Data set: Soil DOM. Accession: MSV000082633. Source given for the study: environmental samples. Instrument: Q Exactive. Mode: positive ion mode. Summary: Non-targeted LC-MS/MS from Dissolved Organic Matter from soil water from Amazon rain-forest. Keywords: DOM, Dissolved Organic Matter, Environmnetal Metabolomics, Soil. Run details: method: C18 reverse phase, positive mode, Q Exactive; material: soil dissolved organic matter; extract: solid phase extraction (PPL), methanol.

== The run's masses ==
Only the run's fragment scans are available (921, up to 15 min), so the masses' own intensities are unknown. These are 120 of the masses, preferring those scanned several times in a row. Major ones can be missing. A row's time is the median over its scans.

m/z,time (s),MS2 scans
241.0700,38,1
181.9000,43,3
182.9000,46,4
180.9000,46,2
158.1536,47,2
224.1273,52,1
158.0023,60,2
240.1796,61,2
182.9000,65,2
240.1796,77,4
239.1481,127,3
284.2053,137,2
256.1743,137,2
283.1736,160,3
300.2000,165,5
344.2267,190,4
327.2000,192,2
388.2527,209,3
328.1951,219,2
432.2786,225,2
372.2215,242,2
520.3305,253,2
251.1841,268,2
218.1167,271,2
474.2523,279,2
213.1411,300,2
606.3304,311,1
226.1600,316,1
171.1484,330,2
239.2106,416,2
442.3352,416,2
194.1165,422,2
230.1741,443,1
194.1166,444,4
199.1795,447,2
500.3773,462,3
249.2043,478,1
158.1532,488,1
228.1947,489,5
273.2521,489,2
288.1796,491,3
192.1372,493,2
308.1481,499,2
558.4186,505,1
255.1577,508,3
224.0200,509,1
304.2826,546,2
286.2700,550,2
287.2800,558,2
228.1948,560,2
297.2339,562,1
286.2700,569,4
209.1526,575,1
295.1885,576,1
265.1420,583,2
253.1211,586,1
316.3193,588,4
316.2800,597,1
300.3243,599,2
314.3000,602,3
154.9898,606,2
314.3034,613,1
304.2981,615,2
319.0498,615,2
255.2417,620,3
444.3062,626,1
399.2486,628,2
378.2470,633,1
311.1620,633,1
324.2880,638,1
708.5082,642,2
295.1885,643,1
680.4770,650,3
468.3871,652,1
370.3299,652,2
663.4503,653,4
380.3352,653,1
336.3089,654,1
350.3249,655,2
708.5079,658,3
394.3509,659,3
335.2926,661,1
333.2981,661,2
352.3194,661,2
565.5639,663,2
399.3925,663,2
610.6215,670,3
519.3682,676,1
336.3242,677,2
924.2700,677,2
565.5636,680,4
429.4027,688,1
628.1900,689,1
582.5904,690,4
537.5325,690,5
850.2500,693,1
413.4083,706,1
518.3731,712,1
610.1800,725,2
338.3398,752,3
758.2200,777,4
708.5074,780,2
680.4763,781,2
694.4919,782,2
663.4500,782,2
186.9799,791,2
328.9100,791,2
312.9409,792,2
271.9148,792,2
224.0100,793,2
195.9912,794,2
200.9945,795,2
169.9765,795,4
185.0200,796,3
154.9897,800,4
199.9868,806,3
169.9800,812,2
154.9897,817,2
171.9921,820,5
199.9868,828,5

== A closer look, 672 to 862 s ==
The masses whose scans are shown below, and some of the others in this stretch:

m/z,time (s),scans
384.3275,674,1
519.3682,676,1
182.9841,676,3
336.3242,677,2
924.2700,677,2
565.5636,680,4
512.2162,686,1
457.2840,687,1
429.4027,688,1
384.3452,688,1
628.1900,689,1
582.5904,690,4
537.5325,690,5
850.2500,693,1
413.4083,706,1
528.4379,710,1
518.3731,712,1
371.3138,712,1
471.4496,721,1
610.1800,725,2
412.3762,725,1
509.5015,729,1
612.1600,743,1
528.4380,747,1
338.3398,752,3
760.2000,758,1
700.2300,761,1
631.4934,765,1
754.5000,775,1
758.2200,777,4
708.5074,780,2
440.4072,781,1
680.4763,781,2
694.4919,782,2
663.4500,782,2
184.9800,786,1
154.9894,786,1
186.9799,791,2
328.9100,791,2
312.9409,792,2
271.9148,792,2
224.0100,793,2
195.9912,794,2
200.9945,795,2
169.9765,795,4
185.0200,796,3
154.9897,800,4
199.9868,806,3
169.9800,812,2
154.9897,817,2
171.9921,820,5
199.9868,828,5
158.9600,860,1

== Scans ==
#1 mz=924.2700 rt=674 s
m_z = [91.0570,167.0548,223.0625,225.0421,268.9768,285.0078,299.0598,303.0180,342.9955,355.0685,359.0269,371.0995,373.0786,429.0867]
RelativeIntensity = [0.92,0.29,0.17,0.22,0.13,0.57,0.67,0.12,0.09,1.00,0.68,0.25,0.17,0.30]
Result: Likely siloxane background ion. Confidence 0.95.

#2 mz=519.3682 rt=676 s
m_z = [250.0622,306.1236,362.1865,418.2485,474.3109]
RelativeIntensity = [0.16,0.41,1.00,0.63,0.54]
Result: Precursor loses C2H7N to 474.3109. Candidate ion formulas, none certain: C30H52N2O3P+ 0.13.

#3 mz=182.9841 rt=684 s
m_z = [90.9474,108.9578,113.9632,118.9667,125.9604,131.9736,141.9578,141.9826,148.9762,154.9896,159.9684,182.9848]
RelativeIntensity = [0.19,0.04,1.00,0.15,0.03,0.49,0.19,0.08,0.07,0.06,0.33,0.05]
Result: Likely inorganic or metal-containing ion. Confidence 0.80.

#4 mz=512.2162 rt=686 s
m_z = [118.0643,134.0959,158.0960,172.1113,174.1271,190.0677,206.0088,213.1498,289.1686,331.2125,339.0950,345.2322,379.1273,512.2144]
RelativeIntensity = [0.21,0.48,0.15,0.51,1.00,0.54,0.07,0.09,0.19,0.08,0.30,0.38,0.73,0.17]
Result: Tentative composition C31H34N3S2+. Confidence 0.65.
Annotated peaks:
m/z 118.0643 C8H8N+
m/z 134.0959 C9H12N+
m/z 158.0960 C11H12N+
m/z 172.1113 C12H14N+
m/z 174.1271 C12H16N+
m/z 190.0677 C11H12NS+
m/z 206.0088 C10H8NS2+
m/z 289.1686 C20H21N2+
m/z 345.2322 C24H29N2+
m/z 379.1273 C22H23N2S2+
m/z 512.2144 C31H34N3S2+ precursor

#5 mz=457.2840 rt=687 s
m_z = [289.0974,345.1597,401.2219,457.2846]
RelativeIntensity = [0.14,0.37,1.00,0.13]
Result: Ion C28H42O3P+, likely [M+H]+ of C28H41O3P; structure open. Confidence 0.71.
Ranked candidates for C28H41O3P [M+H]+:
27% CC(C)(C)c1cc(C(C)(C)C)c2op(O)oc3c(C(C)(C)C)cc(C(C)(C)C)cc3c2c1
73% none of these
Annotated peaks:
m/z 289.0974 C16H18O3P+
m/z 345.1597 C20H26O3P+
m/z 401.2219 C24H34O3P+ loss of C4H8
m/z 457.2846 C28H42O3P+ precursor

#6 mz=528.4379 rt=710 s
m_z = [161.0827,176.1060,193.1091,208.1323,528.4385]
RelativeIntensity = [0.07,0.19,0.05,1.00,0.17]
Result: Candidate ion formulas, none certain: C34H58NO3+ 0.85. The first would be C34H57NO3 as [M+H]+. Assuming C34H58NO3+: peaks explained: 208.1323 C12H18NO2+, 176.1060 C11H14NO+.

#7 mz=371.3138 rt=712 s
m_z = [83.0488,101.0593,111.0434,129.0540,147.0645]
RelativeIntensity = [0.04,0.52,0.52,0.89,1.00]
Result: Likely Di(2-ethylhexyl) adipate, CCCCC(CC)COC(=O)CCCCC(=O)OCC(CC)CCCC (C22H42O4, [M+H]+). Confidence 0.71. Likely class: Fatty Acyls.
Ranked candidates for C22H42O4 [M+H]+:
71% Di(2-ethylhexyl) adipate, CCCCC(CC)COC(=O)CCCCC(=O)OCC(CC)CCCC
5% bis(2,2,4-trimethylpentyl) hexanedioate, CC(C)CC(C)(C)COC(=O)CCCCC(=O)OCC(C)(C)CC(C)C
4% Dioctyl adipate, CCCCCCCCOC(=O)CCCCC(=O)OCCCCCCCC
20% none of these
Annotated peaks:
m/z 83.0488 C5H7O+
m/z 101.0593 C5H9O2+
m/z 111.0434 C6H7O2+
m/z 129.0540 C6H9O3+
m/z 147.0645 C6H11O4+

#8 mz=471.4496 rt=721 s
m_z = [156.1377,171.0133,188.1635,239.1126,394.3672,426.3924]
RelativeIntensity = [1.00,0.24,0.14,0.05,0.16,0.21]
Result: Ion C28H59N2O3+, likely [M+NH4]+ of C28H55NO3; structure open. Confidence 0.71.
Annotated peaks:
m/z 156.1377 C9H18NO+
m/z 188.1635 C10H22NO2+
m/z 394.3672 C25H48NO2+
m/z 426.3924 C26H52NO3+ loss of C2H7N

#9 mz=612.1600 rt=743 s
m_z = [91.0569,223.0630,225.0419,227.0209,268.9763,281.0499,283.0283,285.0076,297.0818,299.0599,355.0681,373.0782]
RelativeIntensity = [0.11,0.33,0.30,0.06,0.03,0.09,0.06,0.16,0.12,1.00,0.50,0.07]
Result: Likely siloxane background ion. Confidence 0.95.

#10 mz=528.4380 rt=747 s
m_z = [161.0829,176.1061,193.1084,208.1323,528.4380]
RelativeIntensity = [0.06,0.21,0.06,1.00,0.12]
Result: Tentative composition C32H59NNaO3+. This ion alone may not settle the call. Confidence 0.55.
Annotated peaks:
m/z 176.1061 C11H14NO+
m/z 208.1323 C12H18NO2+
m/z 528.4380 C32H59NNaO3+ precursor

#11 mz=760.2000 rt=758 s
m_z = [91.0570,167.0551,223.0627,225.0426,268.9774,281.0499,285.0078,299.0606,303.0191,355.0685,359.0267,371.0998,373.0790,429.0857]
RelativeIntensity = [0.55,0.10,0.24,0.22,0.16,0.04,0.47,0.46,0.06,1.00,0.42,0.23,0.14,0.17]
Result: Likely siloxane background ion. Confidence 0.95.

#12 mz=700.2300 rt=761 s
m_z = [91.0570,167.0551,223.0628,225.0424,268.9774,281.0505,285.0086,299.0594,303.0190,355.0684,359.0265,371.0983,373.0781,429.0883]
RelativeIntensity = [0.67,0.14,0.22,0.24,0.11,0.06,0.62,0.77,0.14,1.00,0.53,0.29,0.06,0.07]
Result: Likely siloxane background ion. Confidence 0.95.

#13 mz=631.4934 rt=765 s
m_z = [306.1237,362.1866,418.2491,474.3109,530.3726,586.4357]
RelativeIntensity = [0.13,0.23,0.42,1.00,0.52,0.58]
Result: Precursor loses C2H7N to 586.4357. Candidate ion formulas, none certain: C38H68N2O3P+ 0.10.

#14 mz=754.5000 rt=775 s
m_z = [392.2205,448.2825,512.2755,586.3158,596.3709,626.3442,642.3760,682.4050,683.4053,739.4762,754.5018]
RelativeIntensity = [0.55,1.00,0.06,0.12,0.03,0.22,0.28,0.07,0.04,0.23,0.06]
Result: Candidate ion formulas, none certain: C48H68NO6+ 0.34.

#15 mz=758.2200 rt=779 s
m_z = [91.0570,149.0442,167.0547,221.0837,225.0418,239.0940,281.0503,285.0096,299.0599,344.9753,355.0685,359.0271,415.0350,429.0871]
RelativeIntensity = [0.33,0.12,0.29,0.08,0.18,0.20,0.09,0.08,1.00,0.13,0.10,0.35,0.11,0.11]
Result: Likely siloxane background ion. Confidence 0.95.

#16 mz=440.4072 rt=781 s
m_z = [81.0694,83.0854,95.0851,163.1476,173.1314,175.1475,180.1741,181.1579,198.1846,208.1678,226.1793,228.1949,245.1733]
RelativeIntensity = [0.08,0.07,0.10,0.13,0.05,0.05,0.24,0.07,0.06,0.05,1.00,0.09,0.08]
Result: Tentative composition C27H54NO3+. The call may need more than this one scan. Confidence 0.67.
Annotated peaks:
m/z 81.0694 C6H9+
m/z 83.0854 C6H11+
m/z 95.0851 C7H11+
m/z 163.1476 C12H19+
m/z 173.1314 C13H17+
m/z 175.1475 C13H19+
m/z 180.1741 C12H22N+
m/z 181.1579 C12H21O+
m/z 198.1846 C12H24NO+
m/z 208.1678 C13H22NO+
m/z 226.1793 C13H24NO2+
m/z 228.1949 C13H26NO2+

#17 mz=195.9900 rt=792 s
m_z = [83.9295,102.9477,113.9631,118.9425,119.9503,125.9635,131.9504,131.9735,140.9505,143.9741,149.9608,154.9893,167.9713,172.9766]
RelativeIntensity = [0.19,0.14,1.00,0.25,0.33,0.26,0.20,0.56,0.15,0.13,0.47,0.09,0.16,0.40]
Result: Likely inorganic or metal-containing ion. Confidence 0.80.

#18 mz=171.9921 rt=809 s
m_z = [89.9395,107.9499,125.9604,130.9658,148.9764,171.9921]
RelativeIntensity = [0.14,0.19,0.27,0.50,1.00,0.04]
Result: Likely inorganic or metal-containing ion. Confidence 0.80.

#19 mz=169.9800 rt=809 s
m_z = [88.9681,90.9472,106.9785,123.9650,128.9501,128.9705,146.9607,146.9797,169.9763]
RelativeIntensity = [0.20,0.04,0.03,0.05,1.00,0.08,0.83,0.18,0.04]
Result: Likely inorganic or metal-containing ion. Confidence 0.80.

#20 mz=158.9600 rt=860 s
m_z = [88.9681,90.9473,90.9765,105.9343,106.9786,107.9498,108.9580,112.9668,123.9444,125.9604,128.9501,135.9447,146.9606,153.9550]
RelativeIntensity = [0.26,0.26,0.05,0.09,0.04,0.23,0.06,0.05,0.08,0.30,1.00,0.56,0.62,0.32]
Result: Likely inorganic or metal-containing ion. Confidence 0.80.

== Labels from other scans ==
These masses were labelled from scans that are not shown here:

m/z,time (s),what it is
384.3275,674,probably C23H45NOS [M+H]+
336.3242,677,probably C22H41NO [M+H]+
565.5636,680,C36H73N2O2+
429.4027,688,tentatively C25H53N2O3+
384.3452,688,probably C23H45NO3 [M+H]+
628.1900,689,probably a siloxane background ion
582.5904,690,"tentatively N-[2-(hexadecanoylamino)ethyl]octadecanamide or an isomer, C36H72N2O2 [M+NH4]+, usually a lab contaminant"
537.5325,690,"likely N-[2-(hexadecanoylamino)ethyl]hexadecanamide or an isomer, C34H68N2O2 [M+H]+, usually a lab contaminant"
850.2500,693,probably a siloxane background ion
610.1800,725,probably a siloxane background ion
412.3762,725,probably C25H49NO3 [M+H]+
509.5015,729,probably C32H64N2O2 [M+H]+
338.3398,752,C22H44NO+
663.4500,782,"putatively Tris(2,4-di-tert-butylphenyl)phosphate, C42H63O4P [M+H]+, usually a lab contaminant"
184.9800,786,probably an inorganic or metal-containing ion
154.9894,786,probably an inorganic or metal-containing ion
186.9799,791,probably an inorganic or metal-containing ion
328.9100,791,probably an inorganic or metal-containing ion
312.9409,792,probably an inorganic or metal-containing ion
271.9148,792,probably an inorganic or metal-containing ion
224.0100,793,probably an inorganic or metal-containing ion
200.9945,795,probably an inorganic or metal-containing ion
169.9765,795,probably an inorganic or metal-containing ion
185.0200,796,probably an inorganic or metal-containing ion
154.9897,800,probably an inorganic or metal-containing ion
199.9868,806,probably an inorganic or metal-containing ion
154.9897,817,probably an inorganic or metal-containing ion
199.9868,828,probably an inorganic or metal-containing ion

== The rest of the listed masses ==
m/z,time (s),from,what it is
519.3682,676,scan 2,unknown
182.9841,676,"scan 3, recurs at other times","probably an inorganic or metal-containing ion (perhaps background, or a peak's tail)"
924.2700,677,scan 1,probably a siloxane background ion
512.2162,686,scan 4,tentatively C31H34N3S2+
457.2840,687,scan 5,probably C28H41O3P [M+H]+
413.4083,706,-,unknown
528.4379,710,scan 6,unknown
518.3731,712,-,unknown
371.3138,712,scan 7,"likely Di(2-ethylhexyl) adipate, C22H42O4 [M+H]+, usually a lab contaminant"
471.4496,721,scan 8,probably C28H55NO3 [M+NH4]+
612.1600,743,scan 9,probably a siloxane background ion
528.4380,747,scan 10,tentatively C32H59NNaO3+
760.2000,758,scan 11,probably a siloxane background ion
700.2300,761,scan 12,probably a siloxane background ion
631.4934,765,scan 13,unknown
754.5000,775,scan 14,unknown
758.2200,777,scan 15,probably a siloxane background ion
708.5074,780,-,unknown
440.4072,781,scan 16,tentatively C27H54NO3+
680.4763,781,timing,"probably [M+NH4]+ of the molecule that gives 663.4500 (putatively Tris(2,4-di-tert-butylphenyl)phosphate), usually a lab contaminant"
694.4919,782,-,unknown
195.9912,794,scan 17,probably an inorganic or metal-containing ion
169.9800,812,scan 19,probably an inorganic or metal-containing ion
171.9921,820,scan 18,probably an inorganic or metal-containing ion
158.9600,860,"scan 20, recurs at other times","probably an inorganic or metal-containing ion (perhaps background, or a peak's tail)"

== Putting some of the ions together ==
- At 782 s, 2 masses probably come from one molecule, putatively Tris(2,4-di-tert-butylphenyl)phosphate (C42H63O4P), usually a lab contaminant: 663.4500 [M+H]+ and 680.4763 [M+NH4]+.